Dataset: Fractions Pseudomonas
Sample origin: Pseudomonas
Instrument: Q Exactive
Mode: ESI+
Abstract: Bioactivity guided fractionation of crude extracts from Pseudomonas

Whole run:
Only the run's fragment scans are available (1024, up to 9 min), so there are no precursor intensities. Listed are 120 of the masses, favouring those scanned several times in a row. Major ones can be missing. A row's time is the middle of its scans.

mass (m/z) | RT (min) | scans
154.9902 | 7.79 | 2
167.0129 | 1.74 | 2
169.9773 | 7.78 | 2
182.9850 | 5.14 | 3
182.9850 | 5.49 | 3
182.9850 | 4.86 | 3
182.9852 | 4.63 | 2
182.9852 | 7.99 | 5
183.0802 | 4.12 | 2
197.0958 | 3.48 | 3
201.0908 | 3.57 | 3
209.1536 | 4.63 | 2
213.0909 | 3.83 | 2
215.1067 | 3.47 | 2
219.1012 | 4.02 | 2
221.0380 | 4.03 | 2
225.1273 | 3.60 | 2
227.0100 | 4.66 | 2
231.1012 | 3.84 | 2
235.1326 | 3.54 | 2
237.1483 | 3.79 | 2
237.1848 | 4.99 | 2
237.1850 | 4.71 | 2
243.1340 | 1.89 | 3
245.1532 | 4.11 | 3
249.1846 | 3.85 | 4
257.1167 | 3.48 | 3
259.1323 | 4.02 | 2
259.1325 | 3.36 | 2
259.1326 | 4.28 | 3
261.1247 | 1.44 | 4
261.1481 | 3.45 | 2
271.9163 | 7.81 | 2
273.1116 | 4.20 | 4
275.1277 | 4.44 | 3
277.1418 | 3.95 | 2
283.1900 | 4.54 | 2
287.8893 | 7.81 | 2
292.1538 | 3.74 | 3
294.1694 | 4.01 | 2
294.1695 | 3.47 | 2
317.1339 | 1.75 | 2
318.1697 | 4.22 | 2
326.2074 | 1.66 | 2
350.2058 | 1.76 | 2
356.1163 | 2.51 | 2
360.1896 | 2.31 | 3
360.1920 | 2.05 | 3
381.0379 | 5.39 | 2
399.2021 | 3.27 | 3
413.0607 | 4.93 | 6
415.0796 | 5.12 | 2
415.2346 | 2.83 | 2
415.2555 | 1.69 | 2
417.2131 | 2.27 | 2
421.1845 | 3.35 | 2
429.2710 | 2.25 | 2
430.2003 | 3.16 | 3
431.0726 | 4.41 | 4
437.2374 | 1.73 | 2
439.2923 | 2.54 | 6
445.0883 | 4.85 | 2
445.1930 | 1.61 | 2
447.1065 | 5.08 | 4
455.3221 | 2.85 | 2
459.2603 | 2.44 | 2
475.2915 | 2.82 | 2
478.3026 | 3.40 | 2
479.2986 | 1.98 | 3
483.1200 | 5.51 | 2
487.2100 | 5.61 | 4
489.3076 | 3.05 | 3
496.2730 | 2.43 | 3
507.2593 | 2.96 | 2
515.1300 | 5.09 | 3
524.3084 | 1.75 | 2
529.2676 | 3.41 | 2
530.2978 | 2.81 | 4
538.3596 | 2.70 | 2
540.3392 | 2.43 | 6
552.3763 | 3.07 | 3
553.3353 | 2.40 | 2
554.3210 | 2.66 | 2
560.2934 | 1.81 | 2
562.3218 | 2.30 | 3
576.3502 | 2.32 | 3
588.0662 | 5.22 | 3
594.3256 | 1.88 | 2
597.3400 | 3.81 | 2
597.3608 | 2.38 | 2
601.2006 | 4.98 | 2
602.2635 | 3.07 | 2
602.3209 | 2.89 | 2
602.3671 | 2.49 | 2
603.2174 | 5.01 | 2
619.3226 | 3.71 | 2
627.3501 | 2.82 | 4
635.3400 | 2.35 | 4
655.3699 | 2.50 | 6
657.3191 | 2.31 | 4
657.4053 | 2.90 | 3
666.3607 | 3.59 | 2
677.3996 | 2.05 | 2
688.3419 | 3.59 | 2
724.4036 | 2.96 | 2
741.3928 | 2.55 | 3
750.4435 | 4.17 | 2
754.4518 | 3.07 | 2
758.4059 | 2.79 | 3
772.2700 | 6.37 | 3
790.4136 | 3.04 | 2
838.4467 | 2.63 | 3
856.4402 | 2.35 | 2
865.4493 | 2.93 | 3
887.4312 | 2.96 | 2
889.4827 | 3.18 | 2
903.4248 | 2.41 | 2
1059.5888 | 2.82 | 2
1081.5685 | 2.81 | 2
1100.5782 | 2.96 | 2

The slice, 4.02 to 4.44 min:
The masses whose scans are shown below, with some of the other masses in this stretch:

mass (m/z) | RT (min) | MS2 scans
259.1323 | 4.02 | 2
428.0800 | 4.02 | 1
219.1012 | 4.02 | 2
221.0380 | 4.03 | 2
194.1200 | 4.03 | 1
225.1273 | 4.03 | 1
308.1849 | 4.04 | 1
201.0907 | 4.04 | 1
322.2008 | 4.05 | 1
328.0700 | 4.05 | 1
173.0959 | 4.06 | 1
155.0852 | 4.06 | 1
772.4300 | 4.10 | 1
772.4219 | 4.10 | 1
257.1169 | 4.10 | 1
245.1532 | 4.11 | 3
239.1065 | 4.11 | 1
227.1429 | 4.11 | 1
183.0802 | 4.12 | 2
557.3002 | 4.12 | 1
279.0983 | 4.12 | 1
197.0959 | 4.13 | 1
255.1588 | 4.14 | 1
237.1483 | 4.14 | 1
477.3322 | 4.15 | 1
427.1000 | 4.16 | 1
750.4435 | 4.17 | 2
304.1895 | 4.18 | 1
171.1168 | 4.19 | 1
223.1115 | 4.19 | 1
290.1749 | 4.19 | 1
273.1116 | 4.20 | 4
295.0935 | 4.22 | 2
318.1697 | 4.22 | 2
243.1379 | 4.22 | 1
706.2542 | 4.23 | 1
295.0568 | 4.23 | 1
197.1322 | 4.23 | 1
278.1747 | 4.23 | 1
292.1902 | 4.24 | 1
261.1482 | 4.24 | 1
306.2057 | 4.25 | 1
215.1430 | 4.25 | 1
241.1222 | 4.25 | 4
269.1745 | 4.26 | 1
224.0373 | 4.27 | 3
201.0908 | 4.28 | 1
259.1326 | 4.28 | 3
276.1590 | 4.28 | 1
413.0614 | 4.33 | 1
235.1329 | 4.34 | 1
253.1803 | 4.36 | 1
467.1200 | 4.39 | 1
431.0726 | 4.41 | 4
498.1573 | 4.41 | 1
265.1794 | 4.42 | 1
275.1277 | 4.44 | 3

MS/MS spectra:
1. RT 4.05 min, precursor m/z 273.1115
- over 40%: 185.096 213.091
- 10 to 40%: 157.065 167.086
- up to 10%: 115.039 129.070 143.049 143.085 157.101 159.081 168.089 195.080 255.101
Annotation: The ion is C16H17O4+.
Assigned peaks: 255.101 C16H15O3+ (loss of H2O) | 213.091 C14H13O2+ (loss of C2H4O2) | 195.080 C14H11O+ (loss of C2H6O3) | 185.096 C13H13O+ (loss of C3H4O3) | 167.086 C13H11+ | 159.081 C11H11O+ | 157.101 C12H13+ | 157.065 C11H9O+ | 143.049 C10H7O+ | 129.070 C10H9+ | 115.039 C5H7O3+

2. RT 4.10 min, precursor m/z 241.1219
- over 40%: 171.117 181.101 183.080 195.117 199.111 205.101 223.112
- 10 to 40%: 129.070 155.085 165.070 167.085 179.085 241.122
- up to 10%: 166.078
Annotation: The ion is C16H17O2+.
Assigned peaks: 241.122 C16H17O2+ (precursor) | 223.112 C16H15O+ (loss of H2O) | 205.101 C16H13+ (loss of 2 H2O) | 199.111 C14H15O+ (loss of C2H2O) | 195.117 C15H15+ (loss of CH2O2) | 183.080 C13H11O+ (loss of C3H6O) | 181.101 C14H13+ (loss of C2H4O2) | 179.085 C14H11+ (loss of C2H6O2) | 171.117 C13H15+ (loss of C3H2O2) | 167.085 C13H11+ (loss of C3H6O2) | 165.070 C13H9+ (loss of C3H8O2) | 155.085 C12H11+ (loss of C4H6O2) | 129.070 C10H9+

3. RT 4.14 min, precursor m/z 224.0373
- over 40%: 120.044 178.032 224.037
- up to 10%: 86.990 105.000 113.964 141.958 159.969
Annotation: Likely Dihydroaeruginoic acid, O=C(O)C1CSC(c2ccccc2O)=N1 or a close isomer (C10H9NO3S, [M+H]+). Likely class: Carboxylic acids and derivatives.
Structure candidates for C10H9NO3S [M+H]+, most likely first: Dihydroaeruginoic acid, O=C(O)C1CSC(c2ccccc2O)=N1: 47% | none of these: 53%
Assigned peaks: 224.037 C10H10NO3S+ (precursor) | 178.032 C9H8NOS+ (loss of CH2O2) | 120.044 C7H6NO+ | 113.964 C3NO2S+ | 105.000 C3H5O2S+ | 86.990 C3H3OS+

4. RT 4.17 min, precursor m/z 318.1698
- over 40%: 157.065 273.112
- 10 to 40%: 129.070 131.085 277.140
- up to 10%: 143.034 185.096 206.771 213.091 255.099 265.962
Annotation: The ion is C18H24NO4+.
Assigned peaks: 273.112 C16H17O4+ (loss of C2H7N) | 157.065 C11H9O+ | 131.085 C10H11+ | 129.070 C10H9+

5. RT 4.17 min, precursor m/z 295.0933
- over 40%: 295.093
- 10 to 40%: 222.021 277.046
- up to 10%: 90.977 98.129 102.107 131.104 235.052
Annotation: The ion is C16H16NaO4+. Another ion of the same compound would help confirm this.

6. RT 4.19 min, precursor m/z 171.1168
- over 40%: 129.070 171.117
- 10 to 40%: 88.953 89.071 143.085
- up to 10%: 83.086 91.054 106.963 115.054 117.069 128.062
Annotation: The ion is C13H15+.
Assigned peaks: 171.117 C13H15+ (precursor) | 143.085 C11H11+ (loss of C2H4) | 129.070 C10H9+ (loss of C3H6) | 117.069 C9H9+ (loss of C4H6) | 91.054 C7H7+ (loss of C6H8) | 83.086 C6H11+ (loss of C7H4)

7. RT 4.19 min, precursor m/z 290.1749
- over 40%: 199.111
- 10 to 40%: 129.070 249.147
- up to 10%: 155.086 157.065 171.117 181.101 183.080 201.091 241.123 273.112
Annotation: Ion formula probably C17H24NO3+. Another ion of the same compound would help confirm this.
Assigned peaks: 249.147 C15H21O3+ (loss of C2H3N) | 241.123 C16H17O2+ | 201.091 C13H13O2+ (loss of C4H11NO) | 199.111 C14H15O+ (loss of C3H9NO2) | 181.101 C14H13+ | 171.117 C13H15+ | 155.086 C12H11+ | 129.070 C10H9+

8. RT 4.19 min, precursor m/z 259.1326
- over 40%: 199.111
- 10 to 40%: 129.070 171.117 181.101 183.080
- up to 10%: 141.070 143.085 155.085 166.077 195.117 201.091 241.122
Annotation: C16H19O3+; most likely C16H18O3 as [M+H]+. No structure assigned.
Assigned peaks: 241.122 C16H17O2+ (loss of H2O) | 201.091 C13H13O2+ (loss of C3H6O) | 199.111 C14H15O+ (loss of C2H4O2) | 195.117 C15H15+ (loss of CH2O2 + H2O) | 183.080 C13H11O+ (loss of C3H8O2) | 181.101 C14H13+ (loss of C2H6O3) | 171.117 C13H15+ (loss of C3H4O3) | 155.085 C12H11+ | 129.070 C10H9+

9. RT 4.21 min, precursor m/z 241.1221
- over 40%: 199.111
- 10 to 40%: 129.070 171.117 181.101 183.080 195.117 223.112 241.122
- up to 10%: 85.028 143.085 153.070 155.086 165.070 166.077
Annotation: The ion is C16H17O2+.
Assigned peaks: 241.122 C16H17O2+ (precursor) | 223.112 C16H15O+ (loss of H2O) | 199.111 C14H15O+ (loss of C2H2O) | 195.117 C15H15+ (loss of CH2O2) | 183.080 C13H11O+ (loss of C3H6O) | 181.101 C14H13+ (loss of C2H4O2) | 171.117 C13H15+ (loss of C3H2O2) | 155.086 C12H11+ (loss of C4H6O2) | 143.085 C11H11+ (loss of C5H6O2) | 129.070 C10H9+

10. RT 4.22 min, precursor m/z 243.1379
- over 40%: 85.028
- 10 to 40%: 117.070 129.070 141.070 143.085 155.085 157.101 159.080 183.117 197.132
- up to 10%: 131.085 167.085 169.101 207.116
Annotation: The ion is C16H19O2+.
Assigned peaks: 207.116 C16H15+ (loss of 2 H2O) | 197.132 C15H17+ (loss of CH2O2) | 183.117 C14H15+ (loss of C2H4O2) | 169.101 C13H13+ (loss of C3H6O2) | 167.085 C13H11+ (loss of C3H8O2) | 159.080 C11H11O+ (loss of C5H8O) | 157.101 C12H13+ (loss of C4H6O2) | 155.085 C12H11+ (loss of C4H8O2) | 143.085 C11H11+ | 141.070 C11H9+ | 131.085 C10H11+ | 129.070 C10H9+ | 117.070 C9H9+ | 85.028 C4H5O2+

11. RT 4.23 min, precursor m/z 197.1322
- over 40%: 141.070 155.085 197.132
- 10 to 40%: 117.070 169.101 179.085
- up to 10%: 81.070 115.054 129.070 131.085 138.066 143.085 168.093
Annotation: The ion is C15H17+.
Assigned peaks: 197.132 C15H17+ (precursor) | 169.101 C13H13+ (loss of C2H4) | 155.085 C12H11+ (loss of C3H6) | 141.070 C11H9+ (loss of C4H8) | 129.070 C10H9+ (loss of C5H8) | 117.070 C9H9+ (loss of C6H8) | 81.070 C6H9+

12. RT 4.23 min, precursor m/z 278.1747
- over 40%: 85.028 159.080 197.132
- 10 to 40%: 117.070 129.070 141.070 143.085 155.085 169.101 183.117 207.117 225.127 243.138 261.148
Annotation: The ion is C16H24NO3+.
Assigned peaks: 261.148 C16H21O3+ (loss of NH3) | 243.138 C16H19O2+ (loss of H2O + NH3) | 225.127 C16H17O+ (loss of 2 H2O + NH3) | 207.117 C16H15+ | 197.132 C15H17+ | 183.117 C14H15+ | 169.101 C13H13+ | 159.080 C11H11O+ | 143.085 C11H11+ | 141.070 C11H9+ | 129.070 C10H9+ | 117.070 C9H9+ | 85.028 C4H5O2+

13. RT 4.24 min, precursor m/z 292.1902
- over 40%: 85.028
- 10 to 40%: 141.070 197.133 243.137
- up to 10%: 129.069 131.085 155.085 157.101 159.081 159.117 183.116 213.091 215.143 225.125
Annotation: Formula C17H25NO3 ([M+H]+), rings plus double bonds: 6. No structure assigned.
Assigned peaks: 243.137 C16H19O2+ | 215.143 C15H19O+ (loss of C2H7NO2) | 197.133 C15H17+ | 183.116 C14H15+ | 141.070 C11H9+ | 85.028 C4H5O2+

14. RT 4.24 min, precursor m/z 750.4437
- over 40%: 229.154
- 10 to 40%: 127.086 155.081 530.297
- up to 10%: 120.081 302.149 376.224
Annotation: Fragments with one fitting formula: 127.086 C6H11N2O+, 120.081 C8H10N+.

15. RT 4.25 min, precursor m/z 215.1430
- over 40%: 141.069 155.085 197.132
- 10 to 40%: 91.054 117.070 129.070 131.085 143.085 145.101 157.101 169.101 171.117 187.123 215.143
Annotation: The ion is C15H19O+.
Assigned peaks: 215.143 C15H19O+ (precursor) | 197.132 C15H17+ (loss of H2O) | 171.117 C13H15+ (loss of C2H4O) | 169.101 C13H13+ (loss of C2H6O) | 157.101 C12H13+ (loss of C3H6O) | 155.085 C12H11+ (loss of C3H8O) | 145.101 C11H13+ (loss of C4H6O) | 143.085 C11H11+ (loss of C4H8O) | 141.069 C11H9+ (loss of C4H10O) | 131.085 C10H11+ (loss of C5H8O) | 129.070 C10H9+ (loss of C5H10O) | 117.070 C9H9+ (loss of C6H10O) | 91.054 C7H7+

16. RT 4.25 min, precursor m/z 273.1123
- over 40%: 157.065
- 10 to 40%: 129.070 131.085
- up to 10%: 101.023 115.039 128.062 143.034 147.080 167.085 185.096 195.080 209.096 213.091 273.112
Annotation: The ion is C16H17O4+.
Assigned peaks: 273.112 C16H17O4+ (precursor) | 213.091 C14H13O2+ (loss of C2H4O2) | 195.080 C14H11O+ (loss of C2H6O3) | 185.096 C13H13O+ (loss of C3H4O3) | 157.065 C11H9O+ | 147.080 C10H11O+ | 143.034 C6H7O4+ | 131.085 C10H11+ | 129.070 C10H9+ | 115.039 C5H7O3+

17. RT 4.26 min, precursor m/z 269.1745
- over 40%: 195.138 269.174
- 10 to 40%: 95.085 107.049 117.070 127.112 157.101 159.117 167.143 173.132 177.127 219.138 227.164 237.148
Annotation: The ion is C15H25O4+.
Assigned peaks: 269.174 C15H25O4+ (precursor) | 237.148 C14H21O3+ (loss of CH4O) | 227.164 C13H23O3+ (loss of C2H2O) | 219.138 C14H19O2+ | 195.138 C12H19O2+ (loss of C3H6O2) | 177.127 C12H17O+ (loss of C3H8O3) | 173.132 C13H17+ | 167.143 C11H19O+ | 159.117 C12H15+ | 157.101 C12H13+ | 127.112 C8H15O+ | 117.070 C9H9+ | 107.049 C7H7O+ | 95.085 C7H11+

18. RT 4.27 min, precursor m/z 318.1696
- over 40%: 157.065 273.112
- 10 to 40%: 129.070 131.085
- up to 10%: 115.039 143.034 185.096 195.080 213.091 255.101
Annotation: The ion is C18H24NO4+.
Assigned peaks: 273.112 C16H17O4+ (loss of C2H7N) | 255.101 C16H15O3+ | 213.091 C14H13O2+ | 157.065 C11H9O+ | 131.085 C10H11+ | 129.070 C10H9+ | 115.039 C5H7O3+

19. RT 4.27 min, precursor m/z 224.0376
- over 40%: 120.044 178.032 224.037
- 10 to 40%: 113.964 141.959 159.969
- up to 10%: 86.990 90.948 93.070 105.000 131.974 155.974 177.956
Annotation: Tentative: Dihydroaeruginoic acid (C10H9NO3S, [M+H]+), O=C(O)C1CSC(c2ccccc2O)=N1, or a close isomer. (Carboxylic acids and derivatives).
Assigned peaks: 224.037 C10H10NO3S+ (precursor) | 178.032 C9H8NOS+ (loss of CH2O2) | 120.044 C7H6NO+ | 105.000 C3H5O2S+ | 86.990 C3H3OS+

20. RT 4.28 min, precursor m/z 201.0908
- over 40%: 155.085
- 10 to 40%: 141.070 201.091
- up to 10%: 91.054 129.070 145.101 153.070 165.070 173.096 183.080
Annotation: The ion is C13H13O2+.
Assigned peaks: 201.091 C13H13O2+ (precursor) | 183.080 C13H11O+ (loss of H2O) | 173.096 C12H13O+ (loss of CO) | 165.070 C13H9+ (loss of 2 H2O) | 155.085 C12H11+ (loss of CH2O2) | 145.101 C11H13+ (loss of C2O2) | 141.070 C11H9+ (loss of C2H4O2) | 129.070 C10H9+ (loss of C3H4O2)

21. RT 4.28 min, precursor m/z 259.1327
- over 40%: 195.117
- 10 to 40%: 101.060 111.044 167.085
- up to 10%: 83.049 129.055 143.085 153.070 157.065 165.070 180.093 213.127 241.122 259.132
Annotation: The ion is C16H19O3+.
Assigned peaks: 259.132 C16H19O3+ (precursor) | 241.122 C16H17O2+ (loss of H2O) | 213.127 C15H17O+ (loss of CH2O2) | 195.117 C15H15+ (loss of CH2O2 + H2O) | 167.085 C13H11+ (loss of C3H8O3) | 165.070 C13H9+ | 157.065 C11H9O+ | 153.070 C12H9+ | 143.085 C11H11+ | 129.055 C6H9O3+ | 111.044 C6H7O2+ | 101.060 C5H9O2+ | 83.049 C5H7O+

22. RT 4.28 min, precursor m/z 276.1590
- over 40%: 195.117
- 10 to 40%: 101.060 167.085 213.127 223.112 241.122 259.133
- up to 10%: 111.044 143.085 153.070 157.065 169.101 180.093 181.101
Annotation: Appears at about the same time as scan 8, and the two masses fit one molecule, C16H18O3, as [M+H]+ there and [M+NH4]+ here. So this ion is probably C16H22NO3+.
Assigned peaks: 259.133 C16H19O3+ (loss of NH3) | 241.122 C16H17O2+ (loss of H2O + NH3) | 223.112 C16H15O+ (loss of 2 H2O + NH3) | 213.127 C15H17O+ (loss of CH5NO2) | 195.117 C15H15+ | 181.101 C14H13+ | 169.101 C13H13+ | 167.085 C13H11+ | 157.065 C11H9O+ | 143.085 C11H11+ | 111.044 C6H7O2+ | 101.060 C5H9O2+

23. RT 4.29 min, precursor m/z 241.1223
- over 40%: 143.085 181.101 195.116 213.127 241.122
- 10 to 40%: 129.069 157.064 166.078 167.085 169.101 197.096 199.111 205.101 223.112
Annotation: The ion is C16H17O2+.
Assigned peaks: 241.122 C16H17O2+ (precursor) | 223.112 C16H15O+ (loss of H2O) | 213.127 C15H17O+ (loss of CO) | 205.101 C16H13+ (loss of 2 H2O) | 199.111 C14H15O+ (loss of C2H2O) | 197.096 C14H13O+ (loss of C2H4O) | 195.116 C15H15+ (loss of CH2O2) | 181.101 C14H13+ (loss of C2H4O2) | 169.101 C13H13+ (loss of C3H4O2) | 167.085 C13H11+ (loss of C3H6O2) | 166.078 C13H10+• | 157.064 C11H9O+ (loss of C5H8O) | 143.085 C11H11+ (loss of C5H6O2) | 129.069 C10H9+

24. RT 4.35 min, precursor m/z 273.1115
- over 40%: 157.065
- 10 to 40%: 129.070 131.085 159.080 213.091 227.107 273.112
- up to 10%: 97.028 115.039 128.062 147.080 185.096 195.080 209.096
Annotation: The ion is C16H17O4+.
Assigned peaks: 273.112 C16H17O4+ (precursor) | 227.107 C15H15O2+ (loss of CH2O2) | 213.091 C14H13O2+ (loss of C2H4O2) | 209.096 C15H13O+ (loss of CH2O2 + H2O) | 195.080 C14H11O+ (loss of C2H6O3) | 185.096 C13H13O+ (loss of C3H4O3) | 159.080 C11H11O+ | 157.065 C11H9O+ | 147.080 C10H11O+ | 131.085 C10H11+ | 129.070 C10H9+ | 115.039 C5H7O3+ | 97.028 C5H5O2+

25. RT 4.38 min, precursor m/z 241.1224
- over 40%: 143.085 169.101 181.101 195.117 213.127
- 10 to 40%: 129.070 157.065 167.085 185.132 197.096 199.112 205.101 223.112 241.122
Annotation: The ion is C16H17O2+.
Assigned peaks: 241.122 C16H17O2+ (precursor) | 223.112 C16H15O+ (loss of H2O) | 213.127 C15H17O+ (loss of CO) | 205.101 C16H13+ (loss of 2 H2O) | 199.112 C14H15O+ (loss of C2H2O) | 197.096 C14H13O+ (loss of C2H4O) | 195.117 C15H15+ (loss of CH2O2) | 185.132 C14H17+ (loss of C2O2) | 181.101 C14H13+ (loss of C2H4O2) | 169.101 C13H13+ (loss of C3H4O2) | 167.085 C13H11+ (loss of C3H6O2) | 157.065 C11H9O+ (loss of C5H8O) | 143.085 C11H11+ (loss of C5H6O2) | 129.070 C10H9+

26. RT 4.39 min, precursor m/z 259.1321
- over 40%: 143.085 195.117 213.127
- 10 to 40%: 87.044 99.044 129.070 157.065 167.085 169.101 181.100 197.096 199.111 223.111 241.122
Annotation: C16H19O3+; most likely C16H18O3 as [M+H]+. No structure assigned.
Assigned peaks: 241.122 C16H17O2+ (loss of H2O) | 223.111 C16H15O+ (loss of 2 H2O) | 213.127 C15H17O+ (loss of CH2O2) | 199.111 C14H15O+ (loss of C2H4O2) | 197.096 C14H13O+ (loss of C2H6O2) | 195.117 C15H15+ (loss of CH2O2 + H2O) | 181.100 C14H13+ (loss of C2H6O3) | 169.101 C13H13+ (loss of C3H6O3) | 167.085 C13H11+ (loss of C3H8O3) | 157.065 C11H9O+ | 143.085 C11H11+ | 129.070 C10H9+ | 99.044 C5H7O2+ | 87.044 C4H7O2+

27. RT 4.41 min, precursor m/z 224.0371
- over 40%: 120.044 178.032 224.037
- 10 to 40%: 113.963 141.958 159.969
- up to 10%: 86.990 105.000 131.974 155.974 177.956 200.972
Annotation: Likely Dihydroaeruginoic acid, O=C(O)C1CSC(c2ccccc2O)=N1 or a close isomer (C10H9NO3S, [M+H]+). Likely class: Carboxylic acids and derivatives.
Structure candidates for C10H9NO3S [M+H]+, most likely first: Dihydroaeruginoic acid, O=C(O)C1CSC(c2ccccc2O)=N1: 47% | none of these: 53%
Assigned peaks: 224.037 C10H10NO3S+ (precursor) | 178.032 C9H8NOS+ (loss of CH2O2) | 141.958 C4NO3S+ (loss of C6H10) | 131.974 C3H2NO3S+ (loss of C7H8) | 120.044 C7H6NO+ | 113.963 C3NO2S+ | 105.000 C3H5O2S+ | 86.990 C3H3OS+

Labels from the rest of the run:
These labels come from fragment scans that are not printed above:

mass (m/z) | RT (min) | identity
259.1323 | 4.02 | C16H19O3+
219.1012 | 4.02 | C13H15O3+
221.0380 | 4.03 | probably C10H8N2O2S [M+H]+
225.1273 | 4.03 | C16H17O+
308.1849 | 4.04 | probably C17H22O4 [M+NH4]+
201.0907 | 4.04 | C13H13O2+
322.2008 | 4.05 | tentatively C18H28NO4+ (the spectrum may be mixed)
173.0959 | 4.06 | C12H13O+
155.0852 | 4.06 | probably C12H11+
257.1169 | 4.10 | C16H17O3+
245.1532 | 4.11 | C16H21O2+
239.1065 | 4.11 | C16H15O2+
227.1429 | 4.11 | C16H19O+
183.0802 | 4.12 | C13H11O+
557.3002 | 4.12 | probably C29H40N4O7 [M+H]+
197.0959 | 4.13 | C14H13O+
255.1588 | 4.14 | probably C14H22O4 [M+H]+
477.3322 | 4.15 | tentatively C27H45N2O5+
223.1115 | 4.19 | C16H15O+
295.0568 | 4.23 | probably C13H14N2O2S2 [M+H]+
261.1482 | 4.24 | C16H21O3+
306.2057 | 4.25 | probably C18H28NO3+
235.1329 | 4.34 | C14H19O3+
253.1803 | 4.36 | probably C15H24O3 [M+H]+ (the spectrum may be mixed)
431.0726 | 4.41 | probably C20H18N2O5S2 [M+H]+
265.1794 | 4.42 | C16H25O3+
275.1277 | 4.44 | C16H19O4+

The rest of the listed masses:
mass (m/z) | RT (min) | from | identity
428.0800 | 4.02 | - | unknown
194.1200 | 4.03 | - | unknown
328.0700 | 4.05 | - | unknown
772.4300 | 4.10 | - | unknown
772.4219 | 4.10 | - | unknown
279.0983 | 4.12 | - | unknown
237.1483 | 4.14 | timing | probably [M+H-H2O]+ of the molecule that gives 255.1588 (C14H22O4)
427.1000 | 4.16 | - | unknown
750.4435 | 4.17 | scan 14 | unknown
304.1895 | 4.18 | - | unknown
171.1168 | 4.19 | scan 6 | C13H15+
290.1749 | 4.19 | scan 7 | tentatively C17H24NO3+
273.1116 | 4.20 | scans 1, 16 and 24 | C16H17O4+
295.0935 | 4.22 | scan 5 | probably C16H16NaO4+
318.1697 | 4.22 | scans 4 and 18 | C18H24NO4+
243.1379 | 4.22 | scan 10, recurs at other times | C16H19O2+ (perhaps background, or a peak's tail)
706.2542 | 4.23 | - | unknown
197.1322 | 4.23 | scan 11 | C15H17+
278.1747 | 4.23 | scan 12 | C16H24NO3+
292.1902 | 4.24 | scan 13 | probably C17H25NO3 [M+H]+
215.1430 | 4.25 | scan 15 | C15H19O+
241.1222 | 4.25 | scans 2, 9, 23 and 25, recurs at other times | C16H17O2+ (perhaps background, or a peak's tail)
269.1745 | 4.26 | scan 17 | C15H25O4+
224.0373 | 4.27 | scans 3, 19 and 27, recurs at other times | likely Dihydroaeruginoic acid or an isomer, C10H9NO3S [M+H]+ (perhaps background, or a peak's tail)
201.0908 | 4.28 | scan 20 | C13H13O2+
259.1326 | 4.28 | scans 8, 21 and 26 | probably C16H18O3 [M+H]+
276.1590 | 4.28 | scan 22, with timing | probably [M+NH4]+ of the molecule that gives 259.1326 (C16H18O3)
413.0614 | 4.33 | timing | probably [M+H-H2O]+ of the molecule that gives 431.0726 (C20H18N2O5S2)
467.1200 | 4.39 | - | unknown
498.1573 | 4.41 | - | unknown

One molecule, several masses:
- At 4.14 min, 2 masses probably come from one molecule, C14H22O4: 255.1588 [M+H]+ and 237.1483 [M+H-H2O]+.
- At 4.28 min, 2 masses probably come from one molecule, C16H18O3: 259.1326 [M+H]+ and 276.1590 [M+NH4]+.
- At 4.41 min, 2 masses probably come from one molecule, C20H18N2O5S2: 431.0726 [M+H]+ and 413.0614 [M+H-H2O]+.